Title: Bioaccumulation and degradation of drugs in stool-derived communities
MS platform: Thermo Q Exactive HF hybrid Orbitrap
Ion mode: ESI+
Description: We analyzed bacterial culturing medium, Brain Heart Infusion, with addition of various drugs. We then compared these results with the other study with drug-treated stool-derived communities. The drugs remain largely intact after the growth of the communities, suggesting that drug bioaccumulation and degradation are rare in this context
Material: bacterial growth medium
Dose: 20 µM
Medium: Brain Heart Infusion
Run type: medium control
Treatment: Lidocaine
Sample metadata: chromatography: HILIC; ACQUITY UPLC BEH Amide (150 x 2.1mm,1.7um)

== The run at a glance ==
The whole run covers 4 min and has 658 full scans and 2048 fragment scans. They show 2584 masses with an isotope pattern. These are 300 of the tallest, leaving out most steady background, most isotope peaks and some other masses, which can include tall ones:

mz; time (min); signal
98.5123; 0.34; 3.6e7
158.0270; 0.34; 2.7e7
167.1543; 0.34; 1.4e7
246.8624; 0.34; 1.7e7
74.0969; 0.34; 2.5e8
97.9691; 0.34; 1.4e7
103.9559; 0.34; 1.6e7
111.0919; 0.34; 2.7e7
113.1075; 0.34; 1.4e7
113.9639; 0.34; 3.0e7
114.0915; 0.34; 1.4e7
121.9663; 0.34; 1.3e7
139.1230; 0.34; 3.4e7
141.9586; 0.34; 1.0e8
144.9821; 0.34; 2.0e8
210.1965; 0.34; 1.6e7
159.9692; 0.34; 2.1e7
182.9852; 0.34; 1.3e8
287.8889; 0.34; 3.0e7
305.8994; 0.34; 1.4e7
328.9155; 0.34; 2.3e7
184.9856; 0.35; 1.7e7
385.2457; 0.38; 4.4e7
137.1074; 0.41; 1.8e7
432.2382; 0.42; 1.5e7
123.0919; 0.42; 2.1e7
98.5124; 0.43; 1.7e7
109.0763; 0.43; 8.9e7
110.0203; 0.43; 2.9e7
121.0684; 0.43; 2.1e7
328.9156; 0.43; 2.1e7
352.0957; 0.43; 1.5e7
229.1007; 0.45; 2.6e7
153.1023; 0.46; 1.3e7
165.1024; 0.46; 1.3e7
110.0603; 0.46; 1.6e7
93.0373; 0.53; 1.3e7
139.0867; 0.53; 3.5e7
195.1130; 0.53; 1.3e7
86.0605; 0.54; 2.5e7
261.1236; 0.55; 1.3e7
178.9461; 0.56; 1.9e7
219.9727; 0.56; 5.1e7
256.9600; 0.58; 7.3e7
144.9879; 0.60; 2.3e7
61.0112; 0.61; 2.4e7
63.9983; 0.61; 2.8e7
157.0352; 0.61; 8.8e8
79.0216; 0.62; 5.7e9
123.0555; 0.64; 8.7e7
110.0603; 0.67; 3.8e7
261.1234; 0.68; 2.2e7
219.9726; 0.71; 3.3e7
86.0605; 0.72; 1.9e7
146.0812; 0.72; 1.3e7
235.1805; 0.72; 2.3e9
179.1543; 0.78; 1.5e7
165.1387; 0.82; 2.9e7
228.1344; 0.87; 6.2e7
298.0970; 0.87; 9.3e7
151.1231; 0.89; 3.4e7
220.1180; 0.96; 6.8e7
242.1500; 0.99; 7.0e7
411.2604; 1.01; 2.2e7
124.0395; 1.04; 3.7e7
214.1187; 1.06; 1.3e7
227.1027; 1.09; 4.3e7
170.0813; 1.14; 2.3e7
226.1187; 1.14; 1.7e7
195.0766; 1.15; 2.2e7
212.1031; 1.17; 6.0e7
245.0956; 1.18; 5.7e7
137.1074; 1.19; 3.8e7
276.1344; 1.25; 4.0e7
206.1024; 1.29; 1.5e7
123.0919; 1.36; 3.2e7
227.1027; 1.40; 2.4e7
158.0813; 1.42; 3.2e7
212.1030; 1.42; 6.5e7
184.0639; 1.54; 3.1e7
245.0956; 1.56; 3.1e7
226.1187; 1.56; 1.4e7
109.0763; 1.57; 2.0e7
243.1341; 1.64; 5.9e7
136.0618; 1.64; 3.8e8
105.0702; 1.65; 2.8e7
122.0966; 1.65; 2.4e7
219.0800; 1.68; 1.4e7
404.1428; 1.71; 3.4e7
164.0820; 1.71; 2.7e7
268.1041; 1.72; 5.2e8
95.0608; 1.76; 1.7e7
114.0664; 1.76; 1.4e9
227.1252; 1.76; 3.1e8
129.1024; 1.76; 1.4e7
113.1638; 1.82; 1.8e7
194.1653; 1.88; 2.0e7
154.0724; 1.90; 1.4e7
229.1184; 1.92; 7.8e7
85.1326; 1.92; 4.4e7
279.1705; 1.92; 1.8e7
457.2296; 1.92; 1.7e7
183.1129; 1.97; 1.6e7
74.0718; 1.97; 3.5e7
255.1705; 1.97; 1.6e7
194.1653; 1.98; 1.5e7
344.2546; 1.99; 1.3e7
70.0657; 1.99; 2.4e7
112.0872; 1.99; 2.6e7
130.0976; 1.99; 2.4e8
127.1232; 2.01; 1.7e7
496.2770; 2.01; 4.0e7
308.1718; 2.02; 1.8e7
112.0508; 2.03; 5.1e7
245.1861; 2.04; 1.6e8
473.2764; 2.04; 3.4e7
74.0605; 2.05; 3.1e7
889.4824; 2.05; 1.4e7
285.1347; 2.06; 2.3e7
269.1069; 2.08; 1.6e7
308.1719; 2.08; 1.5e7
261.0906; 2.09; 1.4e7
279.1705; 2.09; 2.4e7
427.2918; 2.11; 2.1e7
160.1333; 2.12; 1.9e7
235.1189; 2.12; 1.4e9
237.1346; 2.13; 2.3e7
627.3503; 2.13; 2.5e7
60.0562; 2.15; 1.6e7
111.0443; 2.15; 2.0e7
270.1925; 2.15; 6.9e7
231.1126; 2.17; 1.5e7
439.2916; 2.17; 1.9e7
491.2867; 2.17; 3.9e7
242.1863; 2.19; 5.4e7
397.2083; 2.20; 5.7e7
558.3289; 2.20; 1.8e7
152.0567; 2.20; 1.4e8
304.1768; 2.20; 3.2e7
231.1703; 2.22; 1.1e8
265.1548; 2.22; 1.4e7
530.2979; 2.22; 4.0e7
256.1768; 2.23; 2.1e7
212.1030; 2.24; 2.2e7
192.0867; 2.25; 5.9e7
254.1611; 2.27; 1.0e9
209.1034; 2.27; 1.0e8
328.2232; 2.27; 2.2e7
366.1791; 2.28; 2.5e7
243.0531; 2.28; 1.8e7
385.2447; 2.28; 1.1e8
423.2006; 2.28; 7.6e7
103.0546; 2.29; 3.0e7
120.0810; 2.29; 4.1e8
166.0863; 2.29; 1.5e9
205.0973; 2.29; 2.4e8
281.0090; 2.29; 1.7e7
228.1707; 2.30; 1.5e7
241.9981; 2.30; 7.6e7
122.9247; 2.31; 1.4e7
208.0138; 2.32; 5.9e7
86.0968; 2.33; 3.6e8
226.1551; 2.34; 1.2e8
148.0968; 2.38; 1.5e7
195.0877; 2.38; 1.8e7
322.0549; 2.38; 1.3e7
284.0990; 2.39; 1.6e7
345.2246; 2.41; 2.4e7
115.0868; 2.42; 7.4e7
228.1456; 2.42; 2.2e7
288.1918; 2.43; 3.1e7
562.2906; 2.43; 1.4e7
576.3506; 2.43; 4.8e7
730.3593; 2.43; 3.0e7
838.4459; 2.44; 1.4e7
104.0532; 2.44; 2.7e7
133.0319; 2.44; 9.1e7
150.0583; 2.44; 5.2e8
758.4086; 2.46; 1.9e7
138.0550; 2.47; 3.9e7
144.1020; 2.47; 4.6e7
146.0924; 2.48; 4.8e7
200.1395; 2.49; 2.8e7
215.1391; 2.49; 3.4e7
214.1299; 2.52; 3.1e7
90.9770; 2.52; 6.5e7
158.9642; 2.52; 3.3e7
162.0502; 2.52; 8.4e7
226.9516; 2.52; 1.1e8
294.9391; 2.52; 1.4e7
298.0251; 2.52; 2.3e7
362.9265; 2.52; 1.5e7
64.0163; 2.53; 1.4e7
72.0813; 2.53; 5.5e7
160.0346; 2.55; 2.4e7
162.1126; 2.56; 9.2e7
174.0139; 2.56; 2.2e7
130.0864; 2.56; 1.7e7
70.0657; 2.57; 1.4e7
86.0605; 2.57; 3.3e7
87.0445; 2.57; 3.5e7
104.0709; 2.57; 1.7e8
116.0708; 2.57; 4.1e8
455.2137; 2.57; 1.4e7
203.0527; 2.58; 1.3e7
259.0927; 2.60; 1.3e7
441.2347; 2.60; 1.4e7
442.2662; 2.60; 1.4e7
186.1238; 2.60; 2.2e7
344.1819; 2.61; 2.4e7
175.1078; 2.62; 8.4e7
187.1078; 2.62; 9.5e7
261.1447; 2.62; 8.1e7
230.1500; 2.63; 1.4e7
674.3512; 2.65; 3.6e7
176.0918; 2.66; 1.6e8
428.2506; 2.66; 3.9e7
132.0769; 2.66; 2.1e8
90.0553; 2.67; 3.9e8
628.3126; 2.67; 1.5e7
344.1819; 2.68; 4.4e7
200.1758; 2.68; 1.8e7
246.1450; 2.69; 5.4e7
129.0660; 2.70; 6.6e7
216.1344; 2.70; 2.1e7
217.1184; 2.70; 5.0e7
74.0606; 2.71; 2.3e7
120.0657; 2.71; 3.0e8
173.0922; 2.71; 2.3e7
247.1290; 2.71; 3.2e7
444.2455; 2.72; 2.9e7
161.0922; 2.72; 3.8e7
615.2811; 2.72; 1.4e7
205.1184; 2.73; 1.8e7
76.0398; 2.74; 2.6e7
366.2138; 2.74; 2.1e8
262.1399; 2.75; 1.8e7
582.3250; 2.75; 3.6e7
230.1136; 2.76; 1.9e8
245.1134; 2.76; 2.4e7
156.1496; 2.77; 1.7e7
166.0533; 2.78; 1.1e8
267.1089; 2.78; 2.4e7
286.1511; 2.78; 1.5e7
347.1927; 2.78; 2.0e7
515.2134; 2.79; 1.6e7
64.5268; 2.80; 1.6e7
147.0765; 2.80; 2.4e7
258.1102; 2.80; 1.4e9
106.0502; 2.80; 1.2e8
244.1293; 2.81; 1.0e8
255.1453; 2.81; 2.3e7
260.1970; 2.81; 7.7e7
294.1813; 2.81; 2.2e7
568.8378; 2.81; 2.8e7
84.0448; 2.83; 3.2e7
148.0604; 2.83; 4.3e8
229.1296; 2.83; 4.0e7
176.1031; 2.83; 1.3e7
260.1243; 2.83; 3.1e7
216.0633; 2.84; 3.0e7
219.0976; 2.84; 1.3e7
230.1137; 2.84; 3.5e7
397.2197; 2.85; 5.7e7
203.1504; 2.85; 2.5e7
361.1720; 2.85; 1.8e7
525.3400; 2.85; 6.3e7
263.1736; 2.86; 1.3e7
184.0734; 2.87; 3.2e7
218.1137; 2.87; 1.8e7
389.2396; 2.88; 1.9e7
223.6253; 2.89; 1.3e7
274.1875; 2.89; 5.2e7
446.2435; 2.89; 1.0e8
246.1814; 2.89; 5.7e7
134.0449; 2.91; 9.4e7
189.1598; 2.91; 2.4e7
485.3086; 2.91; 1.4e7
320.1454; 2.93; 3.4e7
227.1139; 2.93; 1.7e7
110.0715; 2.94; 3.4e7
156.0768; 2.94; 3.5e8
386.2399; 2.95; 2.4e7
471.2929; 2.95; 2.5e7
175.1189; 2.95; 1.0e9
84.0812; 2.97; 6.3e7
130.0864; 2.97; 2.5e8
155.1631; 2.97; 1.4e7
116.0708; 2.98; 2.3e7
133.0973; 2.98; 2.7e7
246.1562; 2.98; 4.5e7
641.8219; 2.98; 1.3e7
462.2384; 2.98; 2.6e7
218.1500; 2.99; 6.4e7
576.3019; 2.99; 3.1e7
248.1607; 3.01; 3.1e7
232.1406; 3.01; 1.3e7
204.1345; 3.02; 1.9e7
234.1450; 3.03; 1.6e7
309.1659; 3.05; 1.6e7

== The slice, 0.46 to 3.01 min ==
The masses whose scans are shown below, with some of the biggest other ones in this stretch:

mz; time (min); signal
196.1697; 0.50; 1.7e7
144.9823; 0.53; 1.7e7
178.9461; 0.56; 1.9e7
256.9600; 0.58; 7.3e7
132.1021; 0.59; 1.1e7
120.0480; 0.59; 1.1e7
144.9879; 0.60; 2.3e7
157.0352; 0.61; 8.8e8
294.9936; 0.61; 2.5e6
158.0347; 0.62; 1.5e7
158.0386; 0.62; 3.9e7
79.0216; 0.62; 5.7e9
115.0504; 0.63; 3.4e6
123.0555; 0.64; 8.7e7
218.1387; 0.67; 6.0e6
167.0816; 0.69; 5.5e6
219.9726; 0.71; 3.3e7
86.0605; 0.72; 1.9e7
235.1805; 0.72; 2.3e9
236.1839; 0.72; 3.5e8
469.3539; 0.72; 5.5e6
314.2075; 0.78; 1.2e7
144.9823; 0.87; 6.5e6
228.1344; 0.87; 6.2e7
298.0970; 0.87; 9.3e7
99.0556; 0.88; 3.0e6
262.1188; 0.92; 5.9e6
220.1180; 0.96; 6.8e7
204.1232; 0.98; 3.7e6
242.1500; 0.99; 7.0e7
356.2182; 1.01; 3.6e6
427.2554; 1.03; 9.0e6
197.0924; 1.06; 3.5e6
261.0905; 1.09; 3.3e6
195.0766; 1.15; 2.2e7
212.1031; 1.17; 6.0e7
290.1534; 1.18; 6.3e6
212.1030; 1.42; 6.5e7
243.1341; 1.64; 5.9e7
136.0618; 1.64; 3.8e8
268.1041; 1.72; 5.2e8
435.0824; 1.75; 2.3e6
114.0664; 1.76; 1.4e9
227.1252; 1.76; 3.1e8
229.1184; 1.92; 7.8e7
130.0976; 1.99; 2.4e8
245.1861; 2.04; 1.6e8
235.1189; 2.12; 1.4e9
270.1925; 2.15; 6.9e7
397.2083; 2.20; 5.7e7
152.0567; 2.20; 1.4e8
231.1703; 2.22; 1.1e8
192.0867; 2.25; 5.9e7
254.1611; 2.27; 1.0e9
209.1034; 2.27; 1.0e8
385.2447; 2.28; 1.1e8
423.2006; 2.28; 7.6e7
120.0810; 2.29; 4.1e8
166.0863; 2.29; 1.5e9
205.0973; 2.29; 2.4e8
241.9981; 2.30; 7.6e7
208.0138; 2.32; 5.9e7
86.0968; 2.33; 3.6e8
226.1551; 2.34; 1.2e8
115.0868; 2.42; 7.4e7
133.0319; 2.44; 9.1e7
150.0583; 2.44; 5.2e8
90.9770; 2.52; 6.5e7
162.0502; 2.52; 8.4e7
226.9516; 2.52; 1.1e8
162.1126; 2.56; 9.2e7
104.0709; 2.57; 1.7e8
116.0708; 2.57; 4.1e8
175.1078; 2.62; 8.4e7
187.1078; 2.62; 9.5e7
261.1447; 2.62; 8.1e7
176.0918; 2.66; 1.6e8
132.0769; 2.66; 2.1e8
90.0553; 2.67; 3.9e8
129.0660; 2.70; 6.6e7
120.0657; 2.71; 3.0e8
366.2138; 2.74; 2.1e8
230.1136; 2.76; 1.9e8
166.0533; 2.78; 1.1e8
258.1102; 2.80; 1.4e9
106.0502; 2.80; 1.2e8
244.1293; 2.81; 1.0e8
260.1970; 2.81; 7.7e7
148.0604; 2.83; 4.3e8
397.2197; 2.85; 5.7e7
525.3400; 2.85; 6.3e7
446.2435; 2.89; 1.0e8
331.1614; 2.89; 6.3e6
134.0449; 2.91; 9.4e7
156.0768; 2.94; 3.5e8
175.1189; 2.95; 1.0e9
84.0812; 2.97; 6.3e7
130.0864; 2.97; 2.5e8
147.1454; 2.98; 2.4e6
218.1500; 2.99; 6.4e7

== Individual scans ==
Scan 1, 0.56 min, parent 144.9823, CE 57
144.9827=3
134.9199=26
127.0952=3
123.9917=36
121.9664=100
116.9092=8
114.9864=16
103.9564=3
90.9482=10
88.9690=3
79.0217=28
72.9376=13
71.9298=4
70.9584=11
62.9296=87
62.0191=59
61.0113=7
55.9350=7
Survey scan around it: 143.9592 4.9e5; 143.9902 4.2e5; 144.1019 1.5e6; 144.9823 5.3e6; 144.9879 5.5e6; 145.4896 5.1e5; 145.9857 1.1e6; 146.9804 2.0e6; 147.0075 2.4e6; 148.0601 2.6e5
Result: Likely inorganic or metal-containing ion. A better scan would help confirm this. The spectrum may be mixed.

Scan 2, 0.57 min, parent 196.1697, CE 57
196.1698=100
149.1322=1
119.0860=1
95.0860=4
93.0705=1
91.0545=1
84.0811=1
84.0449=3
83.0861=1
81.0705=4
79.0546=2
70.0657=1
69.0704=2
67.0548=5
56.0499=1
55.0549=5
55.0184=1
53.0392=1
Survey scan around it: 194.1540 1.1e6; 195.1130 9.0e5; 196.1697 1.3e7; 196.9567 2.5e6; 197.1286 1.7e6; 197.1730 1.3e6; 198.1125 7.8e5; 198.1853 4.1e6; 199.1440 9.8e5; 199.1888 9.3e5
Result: C12H22NO+; most likely C12H21NO as [M+H]+. No structure assigned.
Ranked candidates for C12H21NO [M+H]+:
16% 5-[(E)-oct-1-enyl]pyrrolidin-2-one, CCCCCCC=CC1CCC(=O)N1
84% other

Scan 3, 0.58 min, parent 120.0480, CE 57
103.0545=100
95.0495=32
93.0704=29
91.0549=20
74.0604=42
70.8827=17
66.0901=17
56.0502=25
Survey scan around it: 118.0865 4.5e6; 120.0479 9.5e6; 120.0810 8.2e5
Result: Tentative composition C4H10NOS+. Another ion of the same compound would help confirm this.

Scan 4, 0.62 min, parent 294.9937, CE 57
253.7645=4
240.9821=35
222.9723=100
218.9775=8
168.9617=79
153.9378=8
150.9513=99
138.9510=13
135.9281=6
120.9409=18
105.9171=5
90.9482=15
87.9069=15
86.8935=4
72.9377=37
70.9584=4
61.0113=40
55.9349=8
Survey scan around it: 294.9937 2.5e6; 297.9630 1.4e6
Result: Likely inorganic or metal-containing ion.

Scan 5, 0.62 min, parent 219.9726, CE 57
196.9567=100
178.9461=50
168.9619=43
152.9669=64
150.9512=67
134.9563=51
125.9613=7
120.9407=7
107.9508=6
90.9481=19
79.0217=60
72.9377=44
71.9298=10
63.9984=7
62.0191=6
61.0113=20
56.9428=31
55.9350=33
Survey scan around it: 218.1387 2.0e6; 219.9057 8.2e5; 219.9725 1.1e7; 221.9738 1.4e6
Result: Likely inorganic or metal-containing ion.

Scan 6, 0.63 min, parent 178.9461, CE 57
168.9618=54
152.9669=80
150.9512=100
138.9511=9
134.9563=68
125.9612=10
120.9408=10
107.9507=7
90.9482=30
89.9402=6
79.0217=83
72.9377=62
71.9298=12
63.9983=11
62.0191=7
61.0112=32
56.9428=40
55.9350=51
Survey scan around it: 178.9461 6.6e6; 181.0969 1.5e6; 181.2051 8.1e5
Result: Likely inorganic or metal-containing ion.

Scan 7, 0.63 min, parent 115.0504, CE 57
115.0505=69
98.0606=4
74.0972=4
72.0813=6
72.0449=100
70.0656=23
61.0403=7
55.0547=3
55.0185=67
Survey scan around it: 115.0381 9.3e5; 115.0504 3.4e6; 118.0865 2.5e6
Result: C4H7N2O2+; most likely C4H6N2O2 as [M+H]+. No structure assigned.
Ranked candidates for C4H6N2O2 [M+H]+:
12% N-carbamoylprop-2-enamide, C=CC(=O)NC(N)=O
7% 5,6-Dihydrouracil, O=C1CCNC(=O)N1
81% other

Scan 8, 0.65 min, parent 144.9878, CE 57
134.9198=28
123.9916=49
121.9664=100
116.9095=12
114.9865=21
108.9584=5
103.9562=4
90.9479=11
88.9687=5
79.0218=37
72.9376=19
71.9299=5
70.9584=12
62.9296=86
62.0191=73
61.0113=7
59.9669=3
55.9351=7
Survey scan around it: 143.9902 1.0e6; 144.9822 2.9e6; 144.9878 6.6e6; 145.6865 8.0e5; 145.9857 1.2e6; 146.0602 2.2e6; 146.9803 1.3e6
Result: Likely inorganic or metal-containing ion.

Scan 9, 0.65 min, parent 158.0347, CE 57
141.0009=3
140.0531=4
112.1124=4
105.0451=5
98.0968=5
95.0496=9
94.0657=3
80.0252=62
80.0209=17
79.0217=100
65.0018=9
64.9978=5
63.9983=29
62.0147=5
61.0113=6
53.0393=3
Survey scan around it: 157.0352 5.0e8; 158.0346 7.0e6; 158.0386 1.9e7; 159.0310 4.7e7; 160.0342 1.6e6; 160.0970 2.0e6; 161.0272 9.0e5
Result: Small ions: 95.0496 C6H7O+. The spectrum may be mixed.

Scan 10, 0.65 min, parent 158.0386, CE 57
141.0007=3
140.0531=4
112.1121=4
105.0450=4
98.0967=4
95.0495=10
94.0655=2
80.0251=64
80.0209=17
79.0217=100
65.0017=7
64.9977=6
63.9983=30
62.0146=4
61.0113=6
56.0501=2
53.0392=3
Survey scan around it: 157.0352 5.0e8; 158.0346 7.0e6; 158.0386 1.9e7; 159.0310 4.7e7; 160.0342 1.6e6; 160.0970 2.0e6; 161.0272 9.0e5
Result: The ion is C4H13O2S2+. What was isolated is the M+1 isotope of that ion.

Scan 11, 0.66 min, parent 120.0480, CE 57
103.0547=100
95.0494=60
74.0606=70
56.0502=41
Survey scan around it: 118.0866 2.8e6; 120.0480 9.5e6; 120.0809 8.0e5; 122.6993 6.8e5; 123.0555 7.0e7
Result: The ion is C4H10NOS+. Another ion of the same compound would help confirm this.

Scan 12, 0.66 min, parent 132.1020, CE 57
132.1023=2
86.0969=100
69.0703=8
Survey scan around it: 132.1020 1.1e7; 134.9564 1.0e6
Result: C6H14NO2+; most likely C6H13NO2 as [M+H]+. No structure assigned. Class: Carboxylic acids and derivatives.

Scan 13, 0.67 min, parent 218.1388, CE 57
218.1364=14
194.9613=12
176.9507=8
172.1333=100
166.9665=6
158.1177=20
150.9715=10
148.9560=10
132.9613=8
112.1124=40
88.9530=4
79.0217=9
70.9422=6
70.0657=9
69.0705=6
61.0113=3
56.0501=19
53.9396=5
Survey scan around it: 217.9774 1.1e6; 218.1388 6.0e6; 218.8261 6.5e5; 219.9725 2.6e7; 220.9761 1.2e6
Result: Assigned ions: 172.1333 C9H18NO2+, 112.1124 C7H14N+. The ion is C10H20NO4+. Class: Carboxylic acids and derivatives.

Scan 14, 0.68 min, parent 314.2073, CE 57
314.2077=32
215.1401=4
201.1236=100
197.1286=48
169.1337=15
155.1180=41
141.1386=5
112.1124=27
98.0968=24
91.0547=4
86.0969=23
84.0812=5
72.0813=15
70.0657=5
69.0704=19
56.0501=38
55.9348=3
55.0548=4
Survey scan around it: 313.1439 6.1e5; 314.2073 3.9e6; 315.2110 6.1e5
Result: C15H28N3O4+; most likely C15H27N3O4 as [M+H]+. No structure assigned.

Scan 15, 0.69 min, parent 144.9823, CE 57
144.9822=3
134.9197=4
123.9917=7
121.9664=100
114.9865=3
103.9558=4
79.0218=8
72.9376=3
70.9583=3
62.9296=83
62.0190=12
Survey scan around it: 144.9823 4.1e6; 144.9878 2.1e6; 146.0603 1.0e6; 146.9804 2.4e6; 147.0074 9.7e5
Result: Likely inorganic or metal-containing ion.

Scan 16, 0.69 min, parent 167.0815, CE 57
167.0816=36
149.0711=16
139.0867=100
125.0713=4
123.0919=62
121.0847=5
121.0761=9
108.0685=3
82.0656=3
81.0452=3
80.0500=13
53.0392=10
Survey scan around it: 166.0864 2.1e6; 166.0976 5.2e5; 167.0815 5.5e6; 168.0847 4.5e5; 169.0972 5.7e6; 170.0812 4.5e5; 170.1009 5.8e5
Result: C8H11N2O2+; most likely C8H10N2O2 as [M+H]+. No structure assigned. Class: Diazines.
Ranked candidates for C8H10N2O2 [M+H]+:
37% Cc1nc(C)c(C(=O)O)nc1C
4% 2-(2,5-dimethylpyrimidin-4-yl)acetic acid, Cc1ncc(C)c(CC(=O)O)n1
4% 2-(3,6-dimethylpyrazin-2-yl)acetic acid, Cc1cnc(C)c(CC(=O)O)n1
55% other

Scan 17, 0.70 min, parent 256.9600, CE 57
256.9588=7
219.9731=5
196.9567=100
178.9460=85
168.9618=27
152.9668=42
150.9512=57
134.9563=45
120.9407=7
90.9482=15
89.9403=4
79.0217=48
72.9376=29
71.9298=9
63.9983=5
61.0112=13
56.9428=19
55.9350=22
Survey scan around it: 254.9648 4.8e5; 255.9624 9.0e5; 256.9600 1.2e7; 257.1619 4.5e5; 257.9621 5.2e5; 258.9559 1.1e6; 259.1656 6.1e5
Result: Likely inorganic or metal-containing ion.

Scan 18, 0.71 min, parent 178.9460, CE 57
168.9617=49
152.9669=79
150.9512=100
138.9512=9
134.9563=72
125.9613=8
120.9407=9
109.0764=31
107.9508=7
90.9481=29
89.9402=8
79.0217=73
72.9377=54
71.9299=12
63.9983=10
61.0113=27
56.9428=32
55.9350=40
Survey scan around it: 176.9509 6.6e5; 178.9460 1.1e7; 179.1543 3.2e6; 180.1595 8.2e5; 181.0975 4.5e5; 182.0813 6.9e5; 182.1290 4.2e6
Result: Likely inorganic or metal-containing ion.

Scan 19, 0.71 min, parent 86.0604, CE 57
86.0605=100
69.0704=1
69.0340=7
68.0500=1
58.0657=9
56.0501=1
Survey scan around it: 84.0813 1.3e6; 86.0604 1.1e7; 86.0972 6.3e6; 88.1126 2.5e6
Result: C4H8NO+; most likely C4H7NO as [M+H]+. No structure assigned.
Ranked candidates:
48% 2-Pyrrolidinone, OC1=NCCC1 as [M+H]+
3% gamma-Aminobutyric acid, NCCCC(=O)O as [M+H-H2O]+
49% other

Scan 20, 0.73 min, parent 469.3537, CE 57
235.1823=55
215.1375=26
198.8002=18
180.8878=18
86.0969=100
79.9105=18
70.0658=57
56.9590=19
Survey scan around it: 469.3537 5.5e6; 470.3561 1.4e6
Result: C28H45N4O2+; most likely C14H22N2O as [2M+H]+. No structure assigned. Another ion of the same compound would help confirm this.

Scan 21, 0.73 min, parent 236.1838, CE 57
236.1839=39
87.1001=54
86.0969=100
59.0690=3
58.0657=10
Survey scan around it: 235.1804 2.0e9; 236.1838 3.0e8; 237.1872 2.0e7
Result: C14H23N2O+; most likely C14H22N2O as [M+H]+. No structure assigned. What was isolated is the M+1 isotope of that ion.

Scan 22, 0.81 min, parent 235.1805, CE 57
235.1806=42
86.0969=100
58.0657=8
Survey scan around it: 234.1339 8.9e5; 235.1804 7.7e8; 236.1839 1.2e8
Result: Appears at about the same time as scan 20, and together they fit one molecule, C14H22N2O, as [2M+H]+ there and [M+H]+ here. That would make the ion C14H23N2O+.

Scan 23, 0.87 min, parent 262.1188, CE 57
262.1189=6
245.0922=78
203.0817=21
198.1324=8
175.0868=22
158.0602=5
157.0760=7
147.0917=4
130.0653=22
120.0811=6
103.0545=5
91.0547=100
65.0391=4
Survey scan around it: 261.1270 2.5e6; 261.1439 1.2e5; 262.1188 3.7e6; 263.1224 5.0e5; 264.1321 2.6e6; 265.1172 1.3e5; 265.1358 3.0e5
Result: C13H16N3O3+; most likely C13H15N3O3 as [M+H]+. No structure assigned.
Ranked candidates for C13H15N3O3 [M+H]+:
21% 2-[(2S,5S)-5-benzyl-3,6-dioxopiperazin-2-yl]acetamide, NC(=O)CC1NC(=O)C(Cc2ccccc2)NC1=O (in silico)
79% other

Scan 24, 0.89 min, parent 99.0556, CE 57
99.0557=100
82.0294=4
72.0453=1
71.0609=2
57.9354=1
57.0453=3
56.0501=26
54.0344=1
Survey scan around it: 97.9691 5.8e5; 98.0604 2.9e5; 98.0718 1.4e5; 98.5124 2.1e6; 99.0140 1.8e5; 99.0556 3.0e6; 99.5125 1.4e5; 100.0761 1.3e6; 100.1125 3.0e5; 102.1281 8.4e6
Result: C4H7N2O+; most likely C4H6N2O as [M+H]+. No structure assigned.
Ranked candidates for C4H6N2O [M+H]+:
16% 4-iminopyrrolidin-2-one, N=C1CNC(=O)C1
5% 3-methyl-1,4-dihydropyrazol-5-one, CC1=NNC(=O)C1
3% 4-methylideneimidazolidin-2-one, C=C1CNC(=O)N1
76% other

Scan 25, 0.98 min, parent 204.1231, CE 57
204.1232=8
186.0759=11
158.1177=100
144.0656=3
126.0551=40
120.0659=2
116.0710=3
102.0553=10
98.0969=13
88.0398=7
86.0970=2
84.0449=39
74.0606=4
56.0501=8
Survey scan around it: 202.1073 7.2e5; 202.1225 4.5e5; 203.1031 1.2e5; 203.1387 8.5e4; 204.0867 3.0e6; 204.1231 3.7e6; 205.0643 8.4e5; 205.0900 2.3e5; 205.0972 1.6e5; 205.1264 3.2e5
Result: Assigned ions: 158.1177 C8H16NO2+, 126.0551 C6H8NO2+, 84.0449 C4H6NO+. The ion is C9H18NO4+. Class: Carboxylic acids and derivatives.

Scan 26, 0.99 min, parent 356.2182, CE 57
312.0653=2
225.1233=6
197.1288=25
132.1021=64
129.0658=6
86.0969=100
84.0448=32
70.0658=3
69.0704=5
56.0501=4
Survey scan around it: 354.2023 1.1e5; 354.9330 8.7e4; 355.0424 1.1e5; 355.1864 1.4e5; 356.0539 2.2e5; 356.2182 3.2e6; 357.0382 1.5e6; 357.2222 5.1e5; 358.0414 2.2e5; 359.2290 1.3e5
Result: The ion is C17H30N3O5+.

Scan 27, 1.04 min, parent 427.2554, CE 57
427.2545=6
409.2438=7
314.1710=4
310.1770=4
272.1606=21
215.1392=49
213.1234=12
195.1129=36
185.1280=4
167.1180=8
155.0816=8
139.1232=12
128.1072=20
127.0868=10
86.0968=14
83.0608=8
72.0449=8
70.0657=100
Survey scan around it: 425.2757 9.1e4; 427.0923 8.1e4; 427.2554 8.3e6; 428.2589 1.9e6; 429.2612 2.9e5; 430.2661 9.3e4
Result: C20H35N4O6+; most likely C20H34N4O6 as [M+H]+. No structure assigned. Class: Polypeptides.
Ranked candidates for C20H34N4O6 [M+H]+:
12% CC(=O)NC(CC(C)C)C(=O)NCC(=O)N1CCCC1C(=O)NC(C(=O)O)C(C)C (in silico)
88% other

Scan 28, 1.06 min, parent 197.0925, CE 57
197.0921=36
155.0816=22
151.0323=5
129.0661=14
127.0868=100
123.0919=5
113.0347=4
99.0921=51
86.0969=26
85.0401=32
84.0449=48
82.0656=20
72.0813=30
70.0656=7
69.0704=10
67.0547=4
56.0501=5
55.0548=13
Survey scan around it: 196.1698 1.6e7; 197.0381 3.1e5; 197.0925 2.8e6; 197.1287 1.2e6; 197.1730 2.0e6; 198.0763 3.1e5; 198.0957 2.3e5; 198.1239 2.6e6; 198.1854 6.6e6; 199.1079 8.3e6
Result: Fragment formulas: 127.0868 C6H11N2O+, 99.0921 C5H11N2+. The ion is C9H13N2O3+.

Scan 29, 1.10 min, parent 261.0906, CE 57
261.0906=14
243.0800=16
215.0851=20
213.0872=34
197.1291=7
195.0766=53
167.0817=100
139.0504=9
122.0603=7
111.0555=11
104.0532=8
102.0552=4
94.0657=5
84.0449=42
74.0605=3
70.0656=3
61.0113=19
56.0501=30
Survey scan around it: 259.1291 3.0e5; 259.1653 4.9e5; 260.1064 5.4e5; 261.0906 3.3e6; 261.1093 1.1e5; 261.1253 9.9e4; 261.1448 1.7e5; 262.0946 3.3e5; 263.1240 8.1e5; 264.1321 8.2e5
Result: C10H17N2O4S+; most likely C10H16N2O4S as [M+H]+. No structure assigned.
Ranked candidates for C10H16N2O4S [M+H]+:
17% CSCCC1NC(=O)C(CCC(=O)O)NC1=O (in silico)
83% other

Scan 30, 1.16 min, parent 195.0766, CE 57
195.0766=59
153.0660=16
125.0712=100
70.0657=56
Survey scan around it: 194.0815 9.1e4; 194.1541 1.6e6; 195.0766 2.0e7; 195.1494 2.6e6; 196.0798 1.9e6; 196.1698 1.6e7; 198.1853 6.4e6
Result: Peaks explained: 125.0712 C6H9N2O+, 70.0657 C4H8N+. The ion is C9H11N2O3+.

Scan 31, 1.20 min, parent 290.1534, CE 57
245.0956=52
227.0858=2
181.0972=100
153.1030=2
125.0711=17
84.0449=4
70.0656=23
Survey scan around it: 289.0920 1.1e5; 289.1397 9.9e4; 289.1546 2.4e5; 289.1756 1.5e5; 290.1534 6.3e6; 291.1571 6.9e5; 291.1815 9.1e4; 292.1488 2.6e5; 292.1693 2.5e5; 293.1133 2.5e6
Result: Fragments: 245.0956 C10H17N2O3S+, 181.0972 C9H13N2O2+, 125.0711 C6H9N2O+, 70.0656 C4H8N+. Tentative composition C12H24N3O3S+.

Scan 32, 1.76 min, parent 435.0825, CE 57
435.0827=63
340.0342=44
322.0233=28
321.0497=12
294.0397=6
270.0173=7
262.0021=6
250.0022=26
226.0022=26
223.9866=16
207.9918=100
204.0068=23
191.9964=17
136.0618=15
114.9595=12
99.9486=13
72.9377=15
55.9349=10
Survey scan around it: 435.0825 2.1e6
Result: Reads as iron adduct ion (FeC15H25NO10+).

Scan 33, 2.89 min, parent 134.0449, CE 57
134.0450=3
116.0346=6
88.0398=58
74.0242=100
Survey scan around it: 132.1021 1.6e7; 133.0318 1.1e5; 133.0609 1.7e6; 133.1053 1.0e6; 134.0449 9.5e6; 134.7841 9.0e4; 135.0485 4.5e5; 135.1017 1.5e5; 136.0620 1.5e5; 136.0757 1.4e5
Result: Likely Aspartic acid, NC(CC(=O)O)C(=O)O or a close isomer (C4H7NO4, [M+H]+). Class: Carboxylic acids and derivatives.
Ranked candidates for C4H7NO4 [M+H]+:
48% Aspartic acid, NC(CC(=O)O)C(=O)O
52% other

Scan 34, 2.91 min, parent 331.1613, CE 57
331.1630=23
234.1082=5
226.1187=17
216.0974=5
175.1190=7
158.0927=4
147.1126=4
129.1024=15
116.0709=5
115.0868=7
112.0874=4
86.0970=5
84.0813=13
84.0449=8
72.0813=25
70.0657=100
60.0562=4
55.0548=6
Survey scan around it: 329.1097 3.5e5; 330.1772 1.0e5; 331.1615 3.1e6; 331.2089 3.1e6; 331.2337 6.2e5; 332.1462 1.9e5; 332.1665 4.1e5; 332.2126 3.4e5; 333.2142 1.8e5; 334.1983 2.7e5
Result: Assigned product ions: 226.1187 C10H16N3O3+, 129.1024 C6H13N2O+, 84.0813 C5H10N+, 84.0449 C4H6NO+, 72.0813 C4H10N+, 70.0657 C4H8N+. Likely Pro-Gln-Ser, NC(=O)CCC(NC(=O)C1CCCN1)C(=O)NC(CO)C(=O)O or a close isomer (C13H22N4O6, [M+H]+). Class: Polypeptides. The spectrum may be mixed.

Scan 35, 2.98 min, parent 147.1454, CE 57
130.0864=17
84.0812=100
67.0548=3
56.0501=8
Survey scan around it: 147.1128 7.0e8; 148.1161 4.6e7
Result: Unknown. The spectrum may be mixed.

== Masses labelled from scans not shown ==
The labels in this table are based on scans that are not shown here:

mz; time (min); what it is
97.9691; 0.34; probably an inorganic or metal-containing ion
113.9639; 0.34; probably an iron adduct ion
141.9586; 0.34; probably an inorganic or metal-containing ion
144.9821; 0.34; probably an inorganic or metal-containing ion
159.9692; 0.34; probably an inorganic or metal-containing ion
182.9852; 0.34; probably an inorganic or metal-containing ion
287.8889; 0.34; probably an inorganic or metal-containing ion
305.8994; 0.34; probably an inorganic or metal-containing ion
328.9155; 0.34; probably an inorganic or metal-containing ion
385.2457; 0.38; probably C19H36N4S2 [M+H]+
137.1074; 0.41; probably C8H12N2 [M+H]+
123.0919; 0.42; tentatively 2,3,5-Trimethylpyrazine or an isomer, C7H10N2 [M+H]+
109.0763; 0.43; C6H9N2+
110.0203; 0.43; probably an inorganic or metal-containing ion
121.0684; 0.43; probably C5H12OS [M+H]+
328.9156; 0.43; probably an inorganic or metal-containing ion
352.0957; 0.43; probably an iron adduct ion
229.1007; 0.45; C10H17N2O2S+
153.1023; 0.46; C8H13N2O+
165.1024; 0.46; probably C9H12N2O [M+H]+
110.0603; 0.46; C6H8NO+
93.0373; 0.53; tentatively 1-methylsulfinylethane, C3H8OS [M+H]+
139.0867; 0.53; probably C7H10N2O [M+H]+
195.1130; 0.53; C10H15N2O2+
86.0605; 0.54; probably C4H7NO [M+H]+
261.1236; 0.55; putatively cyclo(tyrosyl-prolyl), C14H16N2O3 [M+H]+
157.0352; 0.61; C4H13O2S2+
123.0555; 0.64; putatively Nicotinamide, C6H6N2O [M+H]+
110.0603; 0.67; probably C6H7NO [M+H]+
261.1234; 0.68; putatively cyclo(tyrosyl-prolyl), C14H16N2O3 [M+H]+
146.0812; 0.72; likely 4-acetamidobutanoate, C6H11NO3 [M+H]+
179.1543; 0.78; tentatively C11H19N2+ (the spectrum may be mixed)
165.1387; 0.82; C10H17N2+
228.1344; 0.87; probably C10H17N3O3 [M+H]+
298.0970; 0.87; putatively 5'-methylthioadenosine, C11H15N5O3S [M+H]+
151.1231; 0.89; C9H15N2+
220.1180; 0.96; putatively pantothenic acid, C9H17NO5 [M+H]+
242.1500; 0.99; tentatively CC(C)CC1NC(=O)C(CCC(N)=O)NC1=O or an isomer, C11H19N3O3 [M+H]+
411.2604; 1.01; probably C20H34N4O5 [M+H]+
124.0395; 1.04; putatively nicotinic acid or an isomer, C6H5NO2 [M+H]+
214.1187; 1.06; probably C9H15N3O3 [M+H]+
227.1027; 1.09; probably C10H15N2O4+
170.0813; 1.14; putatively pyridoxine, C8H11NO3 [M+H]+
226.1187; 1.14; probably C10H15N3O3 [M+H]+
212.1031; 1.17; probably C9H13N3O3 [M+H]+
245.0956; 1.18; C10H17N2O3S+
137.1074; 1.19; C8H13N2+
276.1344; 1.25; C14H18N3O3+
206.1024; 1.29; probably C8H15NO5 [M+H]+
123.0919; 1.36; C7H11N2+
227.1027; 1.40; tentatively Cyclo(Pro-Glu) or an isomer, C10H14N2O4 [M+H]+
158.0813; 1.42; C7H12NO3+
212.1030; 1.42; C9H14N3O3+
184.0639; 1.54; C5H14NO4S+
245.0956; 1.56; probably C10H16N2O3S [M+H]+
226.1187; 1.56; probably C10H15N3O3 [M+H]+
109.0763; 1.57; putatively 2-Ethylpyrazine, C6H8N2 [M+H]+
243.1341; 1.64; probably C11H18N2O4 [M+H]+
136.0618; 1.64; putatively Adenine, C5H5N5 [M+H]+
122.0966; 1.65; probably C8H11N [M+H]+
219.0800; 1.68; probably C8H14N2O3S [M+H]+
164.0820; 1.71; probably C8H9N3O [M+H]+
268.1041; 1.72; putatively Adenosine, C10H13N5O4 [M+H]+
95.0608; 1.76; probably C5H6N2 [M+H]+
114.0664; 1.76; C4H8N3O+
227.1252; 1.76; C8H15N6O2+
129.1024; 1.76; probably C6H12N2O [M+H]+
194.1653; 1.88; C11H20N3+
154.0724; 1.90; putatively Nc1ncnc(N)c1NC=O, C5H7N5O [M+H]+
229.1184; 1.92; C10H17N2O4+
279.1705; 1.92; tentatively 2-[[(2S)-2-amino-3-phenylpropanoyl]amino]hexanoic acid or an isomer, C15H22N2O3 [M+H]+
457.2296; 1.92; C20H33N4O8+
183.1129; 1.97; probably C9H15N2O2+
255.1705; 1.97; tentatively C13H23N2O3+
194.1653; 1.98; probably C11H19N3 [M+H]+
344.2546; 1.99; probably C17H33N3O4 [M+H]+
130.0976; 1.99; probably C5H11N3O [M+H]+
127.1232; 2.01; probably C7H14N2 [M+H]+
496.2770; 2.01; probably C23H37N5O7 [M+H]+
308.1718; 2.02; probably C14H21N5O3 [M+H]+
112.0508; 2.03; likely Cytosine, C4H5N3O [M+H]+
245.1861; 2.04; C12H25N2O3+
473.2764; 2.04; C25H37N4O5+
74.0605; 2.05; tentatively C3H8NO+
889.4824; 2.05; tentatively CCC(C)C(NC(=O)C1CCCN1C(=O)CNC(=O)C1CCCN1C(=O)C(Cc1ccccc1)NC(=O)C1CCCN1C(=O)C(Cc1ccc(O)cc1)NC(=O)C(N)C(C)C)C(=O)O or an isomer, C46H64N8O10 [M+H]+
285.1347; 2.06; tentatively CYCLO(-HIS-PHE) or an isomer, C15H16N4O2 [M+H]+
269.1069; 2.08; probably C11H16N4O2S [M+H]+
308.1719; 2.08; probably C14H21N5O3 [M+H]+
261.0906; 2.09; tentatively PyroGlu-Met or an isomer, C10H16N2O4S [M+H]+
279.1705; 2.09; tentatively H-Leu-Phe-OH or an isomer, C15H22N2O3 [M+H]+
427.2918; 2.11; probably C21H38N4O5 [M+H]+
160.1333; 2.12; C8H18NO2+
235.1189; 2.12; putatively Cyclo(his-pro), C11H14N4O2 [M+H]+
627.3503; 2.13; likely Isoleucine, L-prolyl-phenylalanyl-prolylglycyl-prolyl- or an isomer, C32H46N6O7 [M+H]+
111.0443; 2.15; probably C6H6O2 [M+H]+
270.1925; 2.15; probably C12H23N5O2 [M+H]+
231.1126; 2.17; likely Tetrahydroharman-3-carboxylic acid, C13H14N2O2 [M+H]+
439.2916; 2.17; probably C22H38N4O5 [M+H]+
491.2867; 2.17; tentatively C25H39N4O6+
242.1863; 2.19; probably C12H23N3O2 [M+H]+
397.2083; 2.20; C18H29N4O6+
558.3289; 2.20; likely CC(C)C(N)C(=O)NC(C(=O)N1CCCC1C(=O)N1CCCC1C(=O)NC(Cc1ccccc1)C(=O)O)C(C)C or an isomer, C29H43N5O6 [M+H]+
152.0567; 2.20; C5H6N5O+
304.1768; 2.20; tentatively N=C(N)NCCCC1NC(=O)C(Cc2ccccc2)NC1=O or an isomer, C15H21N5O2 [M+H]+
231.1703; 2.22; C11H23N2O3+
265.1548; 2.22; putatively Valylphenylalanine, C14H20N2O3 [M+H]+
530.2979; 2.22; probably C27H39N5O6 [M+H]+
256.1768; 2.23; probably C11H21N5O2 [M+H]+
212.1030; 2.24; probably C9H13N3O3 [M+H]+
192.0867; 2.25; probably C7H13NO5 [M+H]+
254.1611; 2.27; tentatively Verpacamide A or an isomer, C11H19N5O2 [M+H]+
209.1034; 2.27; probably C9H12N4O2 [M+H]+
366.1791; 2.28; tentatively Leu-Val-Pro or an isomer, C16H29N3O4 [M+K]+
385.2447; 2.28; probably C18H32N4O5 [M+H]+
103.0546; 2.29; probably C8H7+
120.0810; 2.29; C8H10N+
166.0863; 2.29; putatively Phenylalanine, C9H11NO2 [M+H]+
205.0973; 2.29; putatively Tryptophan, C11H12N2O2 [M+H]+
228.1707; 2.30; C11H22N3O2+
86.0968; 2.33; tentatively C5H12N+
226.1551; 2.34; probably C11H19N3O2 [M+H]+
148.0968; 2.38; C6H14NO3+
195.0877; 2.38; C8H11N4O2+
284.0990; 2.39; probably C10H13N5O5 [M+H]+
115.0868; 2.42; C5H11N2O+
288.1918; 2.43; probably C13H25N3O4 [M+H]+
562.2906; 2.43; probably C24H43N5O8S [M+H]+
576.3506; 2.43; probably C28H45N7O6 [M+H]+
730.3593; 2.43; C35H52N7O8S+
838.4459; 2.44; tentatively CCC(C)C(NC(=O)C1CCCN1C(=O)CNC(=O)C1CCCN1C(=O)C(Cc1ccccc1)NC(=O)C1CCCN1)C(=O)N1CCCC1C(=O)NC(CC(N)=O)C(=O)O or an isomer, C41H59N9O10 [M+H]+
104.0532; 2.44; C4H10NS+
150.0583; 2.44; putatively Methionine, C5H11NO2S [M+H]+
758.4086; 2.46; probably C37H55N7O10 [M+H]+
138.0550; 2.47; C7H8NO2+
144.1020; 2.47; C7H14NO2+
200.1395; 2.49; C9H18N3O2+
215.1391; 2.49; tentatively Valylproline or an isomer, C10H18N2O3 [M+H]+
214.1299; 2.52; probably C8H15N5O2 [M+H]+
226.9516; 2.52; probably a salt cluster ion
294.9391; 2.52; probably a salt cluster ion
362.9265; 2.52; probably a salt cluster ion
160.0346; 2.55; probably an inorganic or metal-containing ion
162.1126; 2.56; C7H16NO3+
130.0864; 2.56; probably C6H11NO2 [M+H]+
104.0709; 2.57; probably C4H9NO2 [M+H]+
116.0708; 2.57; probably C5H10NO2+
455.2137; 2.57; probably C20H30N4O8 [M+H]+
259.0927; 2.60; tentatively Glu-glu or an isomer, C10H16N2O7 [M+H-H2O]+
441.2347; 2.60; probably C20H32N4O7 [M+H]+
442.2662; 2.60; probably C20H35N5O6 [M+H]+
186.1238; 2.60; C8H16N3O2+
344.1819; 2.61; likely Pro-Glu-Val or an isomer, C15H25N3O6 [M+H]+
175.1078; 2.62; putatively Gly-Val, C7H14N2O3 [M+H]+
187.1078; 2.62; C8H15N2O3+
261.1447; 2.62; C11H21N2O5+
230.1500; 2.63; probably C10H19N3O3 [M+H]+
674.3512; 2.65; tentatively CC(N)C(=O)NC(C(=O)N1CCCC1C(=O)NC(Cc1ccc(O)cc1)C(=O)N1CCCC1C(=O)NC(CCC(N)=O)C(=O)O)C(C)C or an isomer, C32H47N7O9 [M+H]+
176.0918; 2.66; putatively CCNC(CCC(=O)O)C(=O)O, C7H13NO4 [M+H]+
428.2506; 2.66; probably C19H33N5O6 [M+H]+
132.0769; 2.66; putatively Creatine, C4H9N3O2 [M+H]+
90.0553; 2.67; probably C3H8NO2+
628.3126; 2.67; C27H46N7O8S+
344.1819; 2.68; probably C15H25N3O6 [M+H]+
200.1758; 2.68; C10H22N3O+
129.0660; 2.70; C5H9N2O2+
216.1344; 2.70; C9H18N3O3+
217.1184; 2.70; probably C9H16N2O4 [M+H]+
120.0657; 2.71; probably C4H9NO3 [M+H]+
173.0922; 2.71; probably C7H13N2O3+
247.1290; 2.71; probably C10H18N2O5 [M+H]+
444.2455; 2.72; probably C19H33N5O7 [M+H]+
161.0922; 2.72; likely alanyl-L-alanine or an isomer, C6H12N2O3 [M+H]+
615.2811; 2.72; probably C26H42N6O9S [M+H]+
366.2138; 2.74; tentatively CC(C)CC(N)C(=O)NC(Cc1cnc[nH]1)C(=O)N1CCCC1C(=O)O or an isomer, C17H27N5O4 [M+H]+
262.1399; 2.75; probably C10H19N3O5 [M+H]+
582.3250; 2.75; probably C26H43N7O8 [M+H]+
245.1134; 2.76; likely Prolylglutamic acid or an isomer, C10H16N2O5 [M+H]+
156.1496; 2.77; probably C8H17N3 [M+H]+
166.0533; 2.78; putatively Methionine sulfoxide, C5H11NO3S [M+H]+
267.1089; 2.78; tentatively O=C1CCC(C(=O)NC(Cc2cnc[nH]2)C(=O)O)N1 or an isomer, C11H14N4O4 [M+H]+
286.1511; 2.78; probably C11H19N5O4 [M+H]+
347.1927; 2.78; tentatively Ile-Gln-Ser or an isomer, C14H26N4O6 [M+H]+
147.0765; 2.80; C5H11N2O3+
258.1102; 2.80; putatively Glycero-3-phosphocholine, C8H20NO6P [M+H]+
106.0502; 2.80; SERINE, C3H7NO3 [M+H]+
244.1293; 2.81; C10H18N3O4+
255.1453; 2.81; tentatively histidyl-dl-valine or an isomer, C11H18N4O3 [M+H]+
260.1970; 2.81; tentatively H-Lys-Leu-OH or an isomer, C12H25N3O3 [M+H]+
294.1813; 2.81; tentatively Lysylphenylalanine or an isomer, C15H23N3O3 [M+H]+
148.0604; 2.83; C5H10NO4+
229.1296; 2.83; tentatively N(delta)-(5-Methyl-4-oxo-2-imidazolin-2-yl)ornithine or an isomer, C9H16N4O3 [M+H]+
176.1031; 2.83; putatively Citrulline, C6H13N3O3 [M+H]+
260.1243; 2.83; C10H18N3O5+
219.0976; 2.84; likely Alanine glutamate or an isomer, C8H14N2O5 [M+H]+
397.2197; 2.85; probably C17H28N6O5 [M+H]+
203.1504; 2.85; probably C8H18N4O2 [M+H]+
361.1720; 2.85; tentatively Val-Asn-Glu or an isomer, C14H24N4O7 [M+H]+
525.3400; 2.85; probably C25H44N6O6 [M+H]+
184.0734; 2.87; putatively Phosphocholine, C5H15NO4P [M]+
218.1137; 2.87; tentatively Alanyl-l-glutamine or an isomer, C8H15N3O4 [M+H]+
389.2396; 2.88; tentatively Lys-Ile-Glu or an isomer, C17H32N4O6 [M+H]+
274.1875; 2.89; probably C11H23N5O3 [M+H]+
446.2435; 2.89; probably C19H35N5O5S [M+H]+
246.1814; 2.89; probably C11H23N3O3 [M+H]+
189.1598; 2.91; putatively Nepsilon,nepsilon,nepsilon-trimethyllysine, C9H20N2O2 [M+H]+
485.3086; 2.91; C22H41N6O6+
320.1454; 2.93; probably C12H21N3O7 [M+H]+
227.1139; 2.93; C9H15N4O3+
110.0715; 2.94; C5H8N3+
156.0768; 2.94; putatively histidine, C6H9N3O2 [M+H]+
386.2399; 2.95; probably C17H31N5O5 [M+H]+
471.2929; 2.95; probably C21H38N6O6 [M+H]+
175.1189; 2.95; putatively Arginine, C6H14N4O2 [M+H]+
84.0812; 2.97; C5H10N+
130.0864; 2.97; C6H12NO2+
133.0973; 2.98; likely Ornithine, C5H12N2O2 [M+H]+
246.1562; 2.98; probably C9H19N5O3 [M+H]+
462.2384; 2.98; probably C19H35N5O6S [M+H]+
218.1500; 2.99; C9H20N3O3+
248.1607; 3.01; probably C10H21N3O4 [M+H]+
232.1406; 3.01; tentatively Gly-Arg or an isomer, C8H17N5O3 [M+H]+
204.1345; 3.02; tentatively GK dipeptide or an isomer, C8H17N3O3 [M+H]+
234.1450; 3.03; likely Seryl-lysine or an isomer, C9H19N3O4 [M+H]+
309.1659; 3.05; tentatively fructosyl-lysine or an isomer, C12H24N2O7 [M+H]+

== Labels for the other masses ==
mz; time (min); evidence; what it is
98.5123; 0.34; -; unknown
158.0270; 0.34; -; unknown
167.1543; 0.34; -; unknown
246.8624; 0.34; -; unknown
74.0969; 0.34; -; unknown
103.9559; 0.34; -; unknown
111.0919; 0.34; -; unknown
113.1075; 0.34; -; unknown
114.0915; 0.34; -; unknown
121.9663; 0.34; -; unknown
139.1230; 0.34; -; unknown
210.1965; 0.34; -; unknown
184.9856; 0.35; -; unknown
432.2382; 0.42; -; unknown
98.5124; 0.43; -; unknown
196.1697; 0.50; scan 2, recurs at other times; probably C12H21NO [M+H]+ (perhaps background, or a peak's tail)
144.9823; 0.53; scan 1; probably an inorganic or metal-containing ion
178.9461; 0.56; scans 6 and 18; probably an inorganic or metal-containing ion
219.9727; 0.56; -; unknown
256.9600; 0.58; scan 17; probably an inorganic or metal-containing ion
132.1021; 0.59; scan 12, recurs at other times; probably C6H13NO2 [M+H]+ (perhaps background, or a peak's tail)
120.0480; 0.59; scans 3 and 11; tentatively C4H10NOS+
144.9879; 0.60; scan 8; probably an inorganic or metal-containing ion
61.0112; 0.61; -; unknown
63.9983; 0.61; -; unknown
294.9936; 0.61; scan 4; probably an inorganic or metal-containing ion
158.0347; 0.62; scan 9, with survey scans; probably an isotope peak of 157.0352
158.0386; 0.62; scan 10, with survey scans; probably an isotope peak of 157.0352
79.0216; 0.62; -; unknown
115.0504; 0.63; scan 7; probably C4H6N2O2 [M+H]+
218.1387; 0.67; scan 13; C10H20NO4+
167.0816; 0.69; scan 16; probably C8H10N2O2 [M+H]+
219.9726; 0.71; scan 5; probably an inorganic or metal-containing ion
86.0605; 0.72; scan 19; probably C4H7NO [M+H]+
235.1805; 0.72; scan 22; probably C14H22N2O [M+H]+
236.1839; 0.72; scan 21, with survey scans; probably an isotope peak of 235.1805
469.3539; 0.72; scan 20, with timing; probably [2M+H]+ of the molecule that gives 235.1805 (C14H22N2O)
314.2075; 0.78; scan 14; probably C15H27N3O4 [M+H]+
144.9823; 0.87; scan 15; probably an inorganic or metal-containing ion
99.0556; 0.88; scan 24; probably C4H6N2O [M+H]+
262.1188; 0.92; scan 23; probably C13H15N3O3 [M+H]+
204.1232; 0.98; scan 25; C9H18NO4+
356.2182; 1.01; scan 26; C17H30N3O5+
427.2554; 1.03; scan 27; probably C20H34N4O6 [M+H]+
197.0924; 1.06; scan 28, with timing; probably [M+H-NH3]+ of the molecule that gives 214.1187 (C9H15N3O3)
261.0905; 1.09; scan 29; probably C10H16N2O4S [M+H]+
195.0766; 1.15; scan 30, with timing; probably [M+H-NH3]+ of the molecule that gives 212.1031 (C9H13N3O3)
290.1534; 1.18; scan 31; tentatively C12H24N3O3S+
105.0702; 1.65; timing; probably [M+H-NH3]+ of the molecule that gives 122.0966 (C8H11N)
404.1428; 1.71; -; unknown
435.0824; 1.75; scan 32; probably an iron adduct ion
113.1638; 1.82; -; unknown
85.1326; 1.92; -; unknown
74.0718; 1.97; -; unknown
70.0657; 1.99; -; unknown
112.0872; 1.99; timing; probably [M+H-H2O]+ of the molecule that gives 130.0976 (C5H11N3O)
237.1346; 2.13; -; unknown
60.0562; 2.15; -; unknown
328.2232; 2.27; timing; probably [M+H]+ of the molecule that gives 366.1791 (tentatively Leu-Val-Pro or an isomer)
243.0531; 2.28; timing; probably [M+K]+ of the molecule that gives 205.0973 (putatively Tryptophan)
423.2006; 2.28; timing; probably [M+K]+ of the molecule that gives 385.2447 (C18H32N4O5)
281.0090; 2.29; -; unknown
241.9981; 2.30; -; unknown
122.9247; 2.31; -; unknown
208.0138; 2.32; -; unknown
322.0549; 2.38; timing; probably [M+K]+ of the molecule that gives 284.0990 (C10H13N5O5)
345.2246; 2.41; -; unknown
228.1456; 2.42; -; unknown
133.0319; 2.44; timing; probably [M+H-NH3]+ of the molecule that gives 150.0583 (putatively Methionine)
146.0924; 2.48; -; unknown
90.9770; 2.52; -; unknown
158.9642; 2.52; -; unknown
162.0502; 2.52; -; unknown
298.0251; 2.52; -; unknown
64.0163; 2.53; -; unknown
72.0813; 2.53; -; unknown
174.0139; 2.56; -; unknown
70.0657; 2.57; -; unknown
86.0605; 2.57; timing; probably [M+H-H2O]+ of the molecule that gives 104.0709 (C4H9NO2)
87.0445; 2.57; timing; probably [M+H-NH3]+ of the molecule that gives 104.0709 (C4H9NO2)
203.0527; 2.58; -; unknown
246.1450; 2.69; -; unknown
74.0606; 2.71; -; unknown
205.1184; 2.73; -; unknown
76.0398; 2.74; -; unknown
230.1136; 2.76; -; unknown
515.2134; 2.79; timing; probably [2M+H]+ of the molecule that gives 258.1102 (putatively Glycero-3-phosphocholine)
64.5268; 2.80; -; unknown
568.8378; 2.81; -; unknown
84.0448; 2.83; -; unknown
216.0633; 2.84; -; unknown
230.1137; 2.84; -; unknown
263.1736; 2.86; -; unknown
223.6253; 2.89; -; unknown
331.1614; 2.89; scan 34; likely Pro-Gln-Ser or an isomer, C13H22N4O6 [M+H]+ (the spectrum may be mixed)
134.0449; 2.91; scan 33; likely Aspartic acid or an isomer, C4H7NO4 [M+H]+
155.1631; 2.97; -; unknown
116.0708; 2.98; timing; probably [M+H-NH3]+ of the molecule that gives 133.0973 (likely Ornithine)
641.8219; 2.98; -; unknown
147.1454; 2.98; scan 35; unknown
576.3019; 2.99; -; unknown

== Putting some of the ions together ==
- At 0.72 min, 2 masses probably come from one molecule, C14H22N2O: 235.1805 [M+H]+ and 469.3539 [2M+H]+.
- At 1.06 min, 2 masses probably come from one molecule, C9H15N3O3: 214.1187 [M+H]+ and 197.0924 [M+H-NH3]+.
- At 1.17 min, 2 masses probably come from one molecule, C9H13N3O3: 212.1031 [M+H]+ and 195.0766 [M+H-NH3]+.
- At 1.65 min, 2 masses probably come from one molecule, C8H11N: 122.0966 [M+H]+ and 105.0702 [M+H-NH3]+.
- At 1.99 min, 2 masses probably come from one molecule, C5H11N3O: 130.0976 [M+H]+ and 112.0872 [M+H-H2O]+.
- At 2.28 min, 2 masses probably come from one molecule, tentatively Leu-Val-Pro or an isomer (C16H29N3O4): 366.1791 [M+K]+ and 328.2232 [M+H]+.
- At 2.28 min, 2 masses probably come from one molecule, C18H32N4O5: 385.2447 [M+H]+ and 423.2006 [M+K]+.
- At 2.29 min, 2 masses probably come from one molecule, putatively Tryptophan (C11H12N2O2): 205.0973 [M+H]+ and 243.0531 [M+K]+.
- At 2.39 min, 2 masses probably come from one molecule, C10H13N5O5: 284.0990 [M+H]+ and 322.0549 [M+K]+.
- At 2.44 min, 2 masses probably come from one molecule, putatively Methionine (C5H11NO2S): 150.0583 [M+H]+ and 133.0319 [M+H-NH3]+.
- At 2.57 min, 3 masses probably come from one molecule, C4H9NO2: 104.0709 [M+H]+, 86.0605 [M+H-H2O]+ and 87.0445 [M+H-NH3]+.
- At 2.80 min, 2 masses probably come from one molecule, putatively Glycero-3-phosphocholine (C8H20NO6P): 258.1102 [M+H]+ and 515.2134 [2M+H]+.
- At 2.98 min, 2 masses probably come from one molecule, likely Ornithine (C5H12N2O2): 133.0973 [M+H]+ and 116.0708 [M+H-NH3]+.